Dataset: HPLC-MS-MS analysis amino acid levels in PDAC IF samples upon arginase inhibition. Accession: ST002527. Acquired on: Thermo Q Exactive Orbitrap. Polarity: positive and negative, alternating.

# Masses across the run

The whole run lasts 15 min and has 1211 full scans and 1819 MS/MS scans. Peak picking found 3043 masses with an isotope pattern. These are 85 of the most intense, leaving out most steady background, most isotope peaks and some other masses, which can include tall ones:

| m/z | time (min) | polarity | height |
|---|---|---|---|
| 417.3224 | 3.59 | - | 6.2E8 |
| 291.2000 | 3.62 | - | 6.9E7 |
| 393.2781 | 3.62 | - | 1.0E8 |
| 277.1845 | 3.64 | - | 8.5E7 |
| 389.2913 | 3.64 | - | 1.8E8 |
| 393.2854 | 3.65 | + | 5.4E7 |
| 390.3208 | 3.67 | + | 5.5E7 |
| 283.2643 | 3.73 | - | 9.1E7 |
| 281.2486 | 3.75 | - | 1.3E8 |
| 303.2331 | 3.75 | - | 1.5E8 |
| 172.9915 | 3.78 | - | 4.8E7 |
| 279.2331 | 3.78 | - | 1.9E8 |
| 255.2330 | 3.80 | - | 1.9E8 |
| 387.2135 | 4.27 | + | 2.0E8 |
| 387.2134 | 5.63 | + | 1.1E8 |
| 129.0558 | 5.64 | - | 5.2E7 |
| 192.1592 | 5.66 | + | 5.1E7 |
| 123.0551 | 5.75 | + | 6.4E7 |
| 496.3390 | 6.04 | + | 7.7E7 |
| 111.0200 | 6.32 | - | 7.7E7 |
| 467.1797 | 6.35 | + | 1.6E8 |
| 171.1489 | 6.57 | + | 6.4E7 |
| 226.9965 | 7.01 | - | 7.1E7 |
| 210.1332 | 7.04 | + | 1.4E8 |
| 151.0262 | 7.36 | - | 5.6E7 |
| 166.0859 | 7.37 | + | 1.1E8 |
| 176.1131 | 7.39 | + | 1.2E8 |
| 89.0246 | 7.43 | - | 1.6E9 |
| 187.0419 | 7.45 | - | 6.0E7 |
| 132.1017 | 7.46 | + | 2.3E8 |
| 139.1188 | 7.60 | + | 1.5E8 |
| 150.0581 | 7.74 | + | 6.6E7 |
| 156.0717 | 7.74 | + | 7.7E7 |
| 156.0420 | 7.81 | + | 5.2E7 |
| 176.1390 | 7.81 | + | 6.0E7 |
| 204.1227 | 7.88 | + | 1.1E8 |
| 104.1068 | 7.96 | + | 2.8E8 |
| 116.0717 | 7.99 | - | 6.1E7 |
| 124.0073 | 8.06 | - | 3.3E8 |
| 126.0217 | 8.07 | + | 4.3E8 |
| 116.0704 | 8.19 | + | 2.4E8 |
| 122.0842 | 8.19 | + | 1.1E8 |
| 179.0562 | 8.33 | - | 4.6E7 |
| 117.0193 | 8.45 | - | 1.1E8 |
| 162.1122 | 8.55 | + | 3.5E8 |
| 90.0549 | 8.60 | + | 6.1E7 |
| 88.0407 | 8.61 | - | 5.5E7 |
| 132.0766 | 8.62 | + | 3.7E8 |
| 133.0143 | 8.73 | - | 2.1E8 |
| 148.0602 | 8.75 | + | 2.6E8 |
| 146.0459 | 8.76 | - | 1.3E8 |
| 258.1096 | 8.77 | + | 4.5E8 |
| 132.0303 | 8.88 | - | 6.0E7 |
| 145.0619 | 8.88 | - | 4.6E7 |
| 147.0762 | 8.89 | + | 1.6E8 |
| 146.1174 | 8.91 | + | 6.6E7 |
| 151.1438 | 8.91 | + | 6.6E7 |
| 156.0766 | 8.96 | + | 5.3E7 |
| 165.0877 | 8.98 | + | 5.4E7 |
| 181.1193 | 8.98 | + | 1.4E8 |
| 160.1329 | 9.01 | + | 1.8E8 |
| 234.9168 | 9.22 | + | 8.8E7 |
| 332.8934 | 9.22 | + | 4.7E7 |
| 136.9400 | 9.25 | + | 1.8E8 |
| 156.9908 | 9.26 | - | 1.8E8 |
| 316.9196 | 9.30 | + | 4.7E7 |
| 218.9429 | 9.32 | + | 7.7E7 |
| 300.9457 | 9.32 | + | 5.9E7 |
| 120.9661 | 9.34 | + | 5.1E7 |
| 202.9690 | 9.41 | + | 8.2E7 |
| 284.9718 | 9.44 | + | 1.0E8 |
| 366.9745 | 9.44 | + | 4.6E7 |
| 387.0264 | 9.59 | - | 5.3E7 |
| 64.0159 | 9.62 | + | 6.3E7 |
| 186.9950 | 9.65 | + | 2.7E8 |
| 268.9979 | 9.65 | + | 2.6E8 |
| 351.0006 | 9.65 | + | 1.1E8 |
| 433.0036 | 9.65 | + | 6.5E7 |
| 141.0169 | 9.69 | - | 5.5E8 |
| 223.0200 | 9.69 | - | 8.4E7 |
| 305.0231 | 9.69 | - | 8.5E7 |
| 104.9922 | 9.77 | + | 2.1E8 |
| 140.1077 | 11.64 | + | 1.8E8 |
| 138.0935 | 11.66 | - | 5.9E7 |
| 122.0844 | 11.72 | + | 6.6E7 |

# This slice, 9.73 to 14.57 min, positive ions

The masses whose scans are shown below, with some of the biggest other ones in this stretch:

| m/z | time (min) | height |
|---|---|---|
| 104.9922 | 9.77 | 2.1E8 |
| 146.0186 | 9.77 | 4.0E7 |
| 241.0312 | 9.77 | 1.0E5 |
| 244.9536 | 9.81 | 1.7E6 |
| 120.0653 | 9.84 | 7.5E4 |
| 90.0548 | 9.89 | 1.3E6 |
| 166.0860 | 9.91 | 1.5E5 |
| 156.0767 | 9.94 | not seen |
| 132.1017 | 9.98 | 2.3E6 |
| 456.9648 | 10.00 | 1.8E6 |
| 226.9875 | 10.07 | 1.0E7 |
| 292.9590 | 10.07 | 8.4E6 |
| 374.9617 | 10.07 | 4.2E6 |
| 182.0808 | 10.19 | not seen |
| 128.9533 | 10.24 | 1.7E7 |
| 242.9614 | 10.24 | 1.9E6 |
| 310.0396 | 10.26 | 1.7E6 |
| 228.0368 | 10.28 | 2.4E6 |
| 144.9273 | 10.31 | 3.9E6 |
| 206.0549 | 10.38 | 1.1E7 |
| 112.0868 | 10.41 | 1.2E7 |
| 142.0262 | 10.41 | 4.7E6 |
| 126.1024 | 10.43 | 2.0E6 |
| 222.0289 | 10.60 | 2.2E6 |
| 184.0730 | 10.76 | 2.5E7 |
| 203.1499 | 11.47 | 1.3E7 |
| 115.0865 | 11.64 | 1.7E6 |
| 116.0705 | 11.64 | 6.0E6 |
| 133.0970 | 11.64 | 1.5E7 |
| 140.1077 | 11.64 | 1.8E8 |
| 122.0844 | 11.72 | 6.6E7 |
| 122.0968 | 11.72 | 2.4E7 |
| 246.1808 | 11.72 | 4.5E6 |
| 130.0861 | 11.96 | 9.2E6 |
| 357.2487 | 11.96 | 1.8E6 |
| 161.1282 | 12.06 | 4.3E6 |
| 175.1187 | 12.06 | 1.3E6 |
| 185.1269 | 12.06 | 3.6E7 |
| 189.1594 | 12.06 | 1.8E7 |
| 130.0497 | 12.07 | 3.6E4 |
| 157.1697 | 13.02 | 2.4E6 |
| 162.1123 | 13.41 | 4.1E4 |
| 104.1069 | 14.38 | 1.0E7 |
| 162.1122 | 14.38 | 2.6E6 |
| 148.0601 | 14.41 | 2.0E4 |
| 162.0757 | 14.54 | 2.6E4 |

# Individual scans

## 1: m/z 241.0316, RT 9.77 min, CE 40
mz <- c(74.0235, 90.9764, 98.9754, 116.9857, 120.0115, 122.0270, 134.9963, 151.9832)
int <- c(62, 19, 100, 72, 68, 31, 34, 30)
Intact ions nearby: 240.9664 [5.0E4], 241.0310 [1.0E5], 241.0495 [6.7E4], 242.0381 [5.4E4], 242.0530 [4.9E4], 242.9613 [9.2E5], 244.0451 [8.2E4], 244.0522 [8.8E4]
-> C6H12N2O4S2, seen as [M+H]+; assigned to Cystine, NC(CSSCC(N)C(=O)O)C(=O)O. (p = 0.94).
Fragment ions:
74.0235 C2H4NO2+
98.9754 H3O4S+
120.0115 C3H6NO2S+
122.0270 C3H8NO2S+
151.9832 C3H6NO2S2+ loss of C3H7NO2
Structure candidates for C6H12N2O4S2 [M+H]+, most likely first:
Cystine, NC(CSSCC(N)C(=O)O)C(=O)O, p=0.94
other, p=0.06

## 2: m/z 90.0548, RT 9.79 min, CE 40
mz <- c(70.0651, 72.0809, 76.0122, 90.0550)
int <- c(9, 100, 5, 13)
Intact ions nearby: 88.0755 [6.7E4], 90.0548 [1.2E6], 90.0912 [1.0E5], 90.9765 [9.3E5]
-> Composition C3H8NO2+; not identified further. This scan alone may not settle the call. Some main peaks are unassigned, so the spectrum may be mixed.

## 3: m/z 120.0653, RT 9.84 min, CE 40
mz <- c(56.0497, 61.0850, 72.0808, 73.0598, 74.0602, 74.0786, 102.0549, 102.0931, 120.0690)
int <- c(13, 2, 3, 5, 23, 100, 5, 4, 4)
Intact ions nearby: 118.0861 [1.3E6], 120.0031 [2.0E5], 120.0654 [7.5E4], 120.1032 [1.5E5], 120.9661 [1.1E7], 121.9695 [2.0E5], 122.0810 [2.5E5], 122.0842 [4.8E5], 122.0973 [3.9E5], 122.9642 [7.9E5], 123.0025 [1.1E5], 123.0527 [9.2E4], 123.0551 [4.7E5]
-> Composition C4H10NO3+; not identified further. Some main peaks are unassigned, so the spectrum may be mixed. The spectrum may be mixed.

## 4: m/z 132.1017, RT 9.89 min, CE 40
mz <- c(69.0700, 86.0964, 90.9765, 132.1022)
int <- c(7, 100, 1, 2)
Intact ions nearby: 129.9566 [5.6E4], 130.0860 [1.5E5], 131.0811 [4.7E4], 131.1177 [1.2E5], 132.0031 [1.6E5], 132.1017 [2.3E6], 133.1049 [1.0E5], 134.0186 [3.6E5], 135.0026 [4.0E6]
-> Likely formula C6H13NO2 ([M+H]+, ion C6H14NO2+). (p = 0.79). Likely class: Carboxylic acids and derivatives.
Fragment ions:
69.0700 C5H9+ loss of CH5NO2
86.0964 C5H12N+ loss of CH2O2
132.1022 C6H14NO2+ (precursor)
Structure candidates for C6H13NO2 [M+H]+, most likely first:
Leucine, CC(C)CC(N)C(=O)O, p=0.34
Isoleucine, CCC(C)C(N)C(=O)O, p=0.07
other, p=0.59

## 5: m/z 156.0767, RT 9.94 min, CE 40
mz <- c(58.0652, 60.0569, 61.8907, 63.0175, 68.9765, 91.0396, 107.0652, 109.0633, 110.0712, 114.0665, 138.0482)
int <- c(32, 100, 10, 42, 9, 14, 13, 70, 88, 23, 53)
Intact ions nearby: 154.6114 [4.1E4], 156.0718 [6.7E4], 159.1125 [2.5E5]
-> [M+H]+ of C6H9N3O2, probably histidine, NC(Cc1c[nH]cn1)C(=O)O. (p = 0.83). Likely class: Carboxylic acids and derivatives.
Fragment ions:
58.0652 C3H8N+ loss of C3H2N2O2
109.0633 C5H7N3+•
110.0712 C5H8N3+ histidine immonium
114.0665 C4H8N3O+ loss of C2H2O
Structure candidates for C6H9N3O2 [M+H]+, most likely first:
histidine, NC(Cc1c[nH]cn1)C(=O)O, p=0.83
other, p=0.17

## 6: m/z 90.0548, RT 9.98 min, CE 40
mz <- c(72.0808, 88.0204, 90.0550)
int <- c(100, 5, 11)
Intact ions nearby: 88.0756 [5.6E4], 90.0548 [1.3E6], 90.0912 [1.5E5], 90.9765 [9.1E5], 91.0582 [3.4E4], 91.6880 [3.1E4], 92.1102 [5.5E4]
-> Composition C3H8NO2+; not identified further. This scan alone may not settle the call. Some main peaks are unassigned, so the spectrum may be mixed.

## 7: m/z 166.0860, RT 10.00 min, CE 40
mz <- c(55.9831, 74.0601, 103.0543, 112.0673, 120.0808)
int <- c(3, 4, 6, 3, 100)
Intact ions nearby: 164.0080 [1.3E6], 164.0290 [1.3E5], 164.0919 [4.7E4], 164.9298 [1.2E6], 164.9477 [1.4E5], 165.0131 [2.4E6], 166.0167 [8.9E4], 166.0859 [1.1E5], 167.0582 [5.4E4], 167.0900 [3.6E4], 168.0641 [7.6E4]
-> Losses from the precursor: CH2O2 to 120.0808. By mass alone: 120.0808 C8H10N+, 103.0543 C8H7+. Formula: undetermined. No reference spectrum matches.

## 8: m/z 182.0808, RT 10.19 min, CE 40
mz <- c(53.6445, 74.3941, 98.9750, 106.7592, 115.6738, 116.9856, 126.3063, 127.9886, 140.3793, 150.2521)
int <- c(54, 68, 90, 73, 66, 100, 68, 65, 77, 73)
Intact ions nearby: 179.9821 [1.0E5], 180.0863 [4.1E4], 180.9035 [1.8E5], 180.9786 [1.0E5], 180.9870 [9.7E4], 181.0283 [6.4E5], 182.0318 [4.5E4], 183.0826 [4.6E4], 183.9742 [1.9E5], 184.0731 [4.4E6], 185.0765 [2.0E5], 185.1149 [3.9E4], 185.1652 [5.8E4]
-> Best ion formula, uncertain: C9H12NO3+. Some main peaks are unassigned, so the spectrum may be mixed.

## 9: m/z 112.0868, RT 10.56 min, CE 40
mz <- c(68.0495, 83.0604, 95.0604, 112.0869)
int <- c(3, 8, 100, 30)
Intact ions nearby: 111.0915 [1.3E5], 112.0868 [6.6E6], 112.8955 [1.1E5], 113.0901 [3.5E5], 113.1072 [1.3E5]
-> C5H9N3, seen as [M+H]+; assigned to Histamine, NCCc1c[nH]cn1. (p = 0.97). Likely class: Organonitrogen compounds.
Fragment ions:
83.0604 C4H7N2+ loss of CH3N
95.0604 C5H7N2+ loss of NH3
112.0869 C5H10N3+ (precursor)
Structure candidates for C5H9N3 [M+H]+, most likely first:
Histamine, NCCc1c[nH]cn1, p=0.97
other, p=0.03

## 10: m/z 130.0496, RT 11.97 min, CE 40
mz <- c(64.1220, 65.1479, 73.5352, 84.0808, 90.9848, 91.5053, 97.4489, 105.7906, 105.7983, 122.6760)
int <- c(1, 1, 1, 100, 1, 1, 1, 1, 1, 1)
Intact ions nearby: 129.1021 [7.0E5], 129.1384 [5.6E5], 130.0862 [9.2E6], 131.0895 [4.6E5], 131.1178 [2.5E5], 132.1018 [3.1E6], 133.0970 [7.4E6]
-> Composition C5H8NO3+; not identified further. This scan alone may not settle the call. Some main peaks are unassigned, so the spectrum may be mixed. The spectrum may be mixed.

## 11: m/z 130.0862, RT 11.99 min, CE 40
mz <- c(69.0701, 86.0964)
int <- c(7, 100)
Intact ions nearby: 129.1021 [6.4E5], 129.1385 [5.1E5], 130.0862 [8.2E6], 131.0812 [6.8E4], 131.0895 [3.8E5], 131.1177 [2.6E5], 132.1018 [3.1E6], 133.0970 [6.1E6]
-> Composition C6H12NO2+; not identified further. (p = 1.00).
Fragment ions:
69.0701 C5H9+ loss of CH3NO2
86.0964 C5H12N+ loss of CO2

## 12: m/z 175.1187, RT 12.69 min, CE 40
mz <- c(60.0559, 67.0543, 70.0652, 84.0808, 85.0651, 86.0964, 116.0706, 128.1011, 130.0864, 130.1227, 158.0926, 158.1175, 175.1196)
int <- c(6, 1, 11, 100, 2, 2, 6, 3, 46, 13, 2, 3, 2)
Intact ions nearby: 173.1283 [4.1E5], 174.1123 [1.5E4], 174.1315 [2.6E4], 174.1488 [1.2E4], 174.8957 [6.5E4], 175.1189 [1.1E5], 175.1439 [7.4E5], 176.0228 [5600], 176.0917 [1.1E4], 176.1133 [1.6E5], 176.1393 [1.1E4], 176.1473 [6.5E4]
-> [M+H]+ of C6H14N4O2; best candidate, uncertain: Arginine, NC(N)=NCCCC(N)C(=O)O. (p = 0.65) Likely class: Carboxylic acids and derivatives. The spectrum may be mixed.
Fragment ions:
70.0652 C4H8N+
84.0808 C5H10N+ loss of CH5N3O2
116.0706 C5H10NO2+ loss of CH5N3
175.1196 C6H15N4O2+ (precursor)
Structure candidates for C6H14N4O2 [M+H]+, most likely first:
Arginine, NC(N)=NCCCC(N)C(=O)O, p=0.65
other, p=0.35

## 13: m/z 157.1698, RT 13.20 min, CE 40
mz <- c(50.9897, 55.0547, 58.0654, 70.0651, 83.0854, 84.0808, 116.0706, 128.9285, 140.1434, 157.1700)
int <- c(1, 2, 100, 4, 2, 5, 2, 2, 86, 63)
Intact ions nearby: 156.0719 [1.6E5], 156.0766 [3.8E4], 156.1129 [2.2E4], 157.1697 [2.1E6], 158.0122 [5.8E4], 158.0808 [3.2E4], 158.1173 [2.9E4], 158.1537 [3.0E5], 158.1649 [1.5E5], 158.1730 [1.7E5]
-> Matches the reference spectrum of 4-Amino-2,2,6,6-tetramethylpyridine. Formula C9H20N2, ion [M+H]+, structure CC1(C)CC(N)CC(C)(C)N1. (Organoheterocyclic compounds > Piperidines).
Fragment ions:
55.0547 C4H7+
58.0654 C3H8N+ loss of C6H13N
83.0854 C6H11+ loss of C3H10N2
84.0808 C5H10N+ tetrahydropyridinium (piperidine type)
140.1434 C9H18N+ loss of NH3
157.1700 C9H21N2+ (precursor)

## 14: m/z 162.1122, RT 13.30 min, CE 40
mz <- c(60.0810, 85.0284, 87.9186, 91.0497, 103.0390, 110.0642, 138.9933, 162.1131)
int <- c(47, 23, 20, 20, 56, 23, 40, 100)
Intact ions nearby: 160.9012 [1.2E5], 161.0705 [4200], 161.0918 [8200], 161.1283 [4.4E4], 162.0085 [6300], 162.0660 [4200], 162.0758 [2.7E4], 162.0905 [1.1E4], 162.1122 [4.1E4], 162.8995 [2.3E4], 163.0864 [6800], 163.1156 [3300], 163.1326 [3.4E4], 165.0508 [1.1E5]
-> Composition C7H16NO3+; not identified further. This scan alone may not settle the call. (p = 0.98) The spectrum may be mixed.
Fragment ions:
60.0810 C3H10N+
85.0284 C4H5O2+
103.0390 C4H7O3+ loss of C3H9N
162.1131 C7H16NO3+ (precursor)

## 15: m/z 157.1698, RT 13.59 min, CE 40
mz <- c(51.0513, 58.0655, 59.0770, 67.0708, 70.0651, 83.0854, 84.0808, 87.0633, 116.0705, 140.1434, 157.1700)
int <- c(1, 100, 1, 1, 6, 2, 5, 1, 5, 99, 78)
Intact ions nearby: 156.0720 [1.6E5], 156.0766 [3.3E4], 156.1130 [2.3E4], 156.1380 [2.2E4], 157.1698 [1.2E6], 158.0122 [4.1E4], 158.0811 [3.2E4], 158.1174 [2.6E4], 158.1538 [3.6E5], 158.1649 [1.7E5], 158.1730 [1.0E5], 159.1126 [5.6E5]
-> [M+H]+ of C9H20N2; best candidate, uncertain: 4-Amino-2,2,6,6-tetramethylpyridine, CC1(C)CC(N)CC(C)(C)N1. (p = 0.52).
Fragment ions:
58.0655 C3H8N+ loss of C6H13N
70.0651 C4H8N+ loss of C5H13N
84.0808 C5H10N+ loss of C4H11N
140.1434 C9H18N+ loss of NH3
157.1700 C9H21N2+ (precursor)
Structure candidates for C9H20N2 [M+H]+, most likely first:
4-Amino-2,2,6,6-tetramethylpyridine, CC1(C)CC(N)CC(C)(C)N1, p=0.52
other, p=0.48

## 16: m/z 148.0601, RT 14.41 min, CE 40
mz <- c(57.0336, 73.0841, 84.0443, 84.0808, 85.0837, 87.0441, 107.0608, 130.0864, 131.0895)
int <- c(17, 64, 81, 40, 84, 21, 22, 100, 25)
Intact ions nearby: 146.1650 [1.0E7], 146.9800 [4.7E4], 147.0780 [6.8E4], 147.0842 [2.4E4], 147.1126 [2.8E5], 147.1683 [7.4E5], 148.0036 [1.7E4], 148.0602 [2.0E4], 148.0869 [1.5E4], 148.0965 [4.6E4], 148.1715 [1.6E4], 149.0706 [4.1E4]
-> Likely formula C5H9NO4 ([M+H]+, ion C5H10NO4+). Some main peaks are unassigned, so the spectrum may be mixed. The spectrum may be mixed.

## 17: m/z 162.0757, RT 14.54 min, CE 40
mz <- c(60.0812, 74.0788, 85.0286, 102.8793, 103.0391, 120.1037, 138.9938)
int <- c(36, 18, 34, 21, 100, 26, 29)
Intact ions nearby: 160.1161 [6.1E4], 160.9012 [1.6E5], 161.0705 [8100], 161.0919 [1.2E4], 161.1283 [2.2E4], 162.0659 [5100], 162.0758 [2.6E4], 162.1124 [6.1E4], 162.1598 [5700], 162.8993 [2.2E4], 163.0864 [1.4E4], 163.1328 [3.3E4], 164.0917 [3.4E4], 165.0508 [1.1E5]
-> Composition C6H12NO4+; not identified further. (p = 0.94).
Fragment ions:
60.0812 C3H10N+
85.0286 C4H5O2+ loss of C2H7NO2
103.0391 C4H7O3+ loss of C2H5NO

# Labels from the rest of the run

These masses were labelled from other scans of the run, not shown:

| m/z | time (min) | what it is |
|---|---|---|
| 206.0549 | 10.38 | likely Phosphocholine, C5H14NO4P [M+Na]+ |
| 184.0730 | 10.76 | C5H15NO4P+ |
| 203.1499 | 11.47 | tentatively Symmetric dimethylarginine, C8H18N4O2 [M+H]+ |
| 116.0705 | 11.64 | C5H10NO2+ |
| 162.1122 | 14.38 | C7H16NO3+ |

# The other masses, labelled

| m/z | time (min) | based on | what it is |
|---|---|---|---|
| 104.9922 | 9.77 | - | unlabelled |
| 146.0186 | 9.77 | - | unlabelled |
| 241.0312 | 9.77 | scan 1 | Cystine, C6H12N2O4S2 [M+H]+ |
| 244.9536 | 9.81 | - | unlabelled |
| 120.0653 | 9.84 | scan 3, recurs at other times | probably C4H10NO3+ (the spectrum may be mixed) (perhaps background, or a peak's tail) |
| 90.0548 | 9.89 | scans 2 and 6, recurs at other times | probably C3H8NO2+ (the spectrum may be mixed) (perhaps background, or a peak's tail) |
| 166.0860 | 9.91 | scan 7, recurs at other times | unlabelled (perhaps background, or a peak's tail) |
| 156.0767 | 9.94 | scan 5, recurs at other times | likely histidine, C6H9N3O2 [M+H]+ (not in the survey scan, so doubtful) (perhaps background, or a peak's tail) |
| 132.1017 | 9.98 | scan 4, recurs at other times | probably C6H13NO2 [M+H]+ (perhaps background, or a peak's tail) |
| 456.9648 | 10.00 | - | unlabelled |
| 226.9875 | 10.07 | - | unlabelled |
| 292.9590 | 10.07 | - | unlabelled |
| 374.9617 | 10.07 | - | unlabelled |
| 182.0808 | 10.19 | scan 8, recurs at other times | tentatively C9H12NO3+ (the spectrum may be mixed) (not in the survey scan, so doubtful) (perhaps background, or a peak's tail) |
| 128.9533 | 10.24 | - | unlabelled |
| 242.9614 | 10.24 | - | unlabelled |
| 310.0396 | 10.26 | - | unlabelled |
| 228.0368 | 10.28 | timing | probably [M+2Na-H]+ of the molecule that gives 206.0549 (likely Phosphocholine) |
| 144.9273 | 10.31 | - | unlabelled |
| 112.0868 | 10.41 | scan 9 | Histamine, C5H9N3 [M+H]+ |
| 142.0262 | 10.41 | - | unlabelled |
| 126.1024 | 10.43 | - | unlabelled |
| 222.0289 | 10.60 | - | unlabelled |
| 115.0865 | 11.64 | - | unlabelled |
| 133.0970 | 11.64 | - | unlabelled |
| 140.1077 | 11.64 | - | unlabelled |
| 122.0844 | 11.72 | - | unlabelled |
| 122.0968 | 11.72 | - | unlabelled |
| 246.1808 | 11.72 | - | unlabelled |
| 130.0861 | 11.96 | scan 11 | C6H12NO2+ |
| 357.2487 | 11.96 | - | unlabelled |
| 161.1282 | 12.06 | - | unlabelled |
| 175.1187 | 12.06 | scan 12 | tentatively Arginine, C6H14N4O2 [M+H]+ (the spectrum may be mixed) |
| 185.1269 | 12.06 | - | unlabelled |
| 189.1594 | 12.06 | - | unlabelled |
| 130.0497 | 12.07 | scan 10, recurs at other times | probably C5H8NO3+ (the spectrum may be mixed) (perhaps background, or a peak's tail) |
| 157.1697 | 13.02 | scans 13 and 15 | putatively 4-Amino-2,2,6,6-tetramethylpyridine, C9H20N2 [M+H]+, usually a lab contaminant |
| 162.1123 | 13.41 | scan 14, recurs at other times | probably C7H16NO3+ (the spectrum may be mixed) (perhaps background, or a peak's tail) |
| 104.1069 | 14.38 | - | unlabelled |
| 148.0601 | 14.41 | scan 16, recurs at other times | probably C5H9NO4 [M+H]+ (the spectrum may be mixed) (perhaps background, or a peak's tail) |
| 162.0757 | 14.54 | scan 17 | C6H12NO4+ |

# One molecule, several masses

- At 10.38 min, 2 masses probably come from one molecule, likely Phosphocholine (C5H14NO4P): 206.0549 [M+Na]+ and 228.0368 [M+2Na-H]+.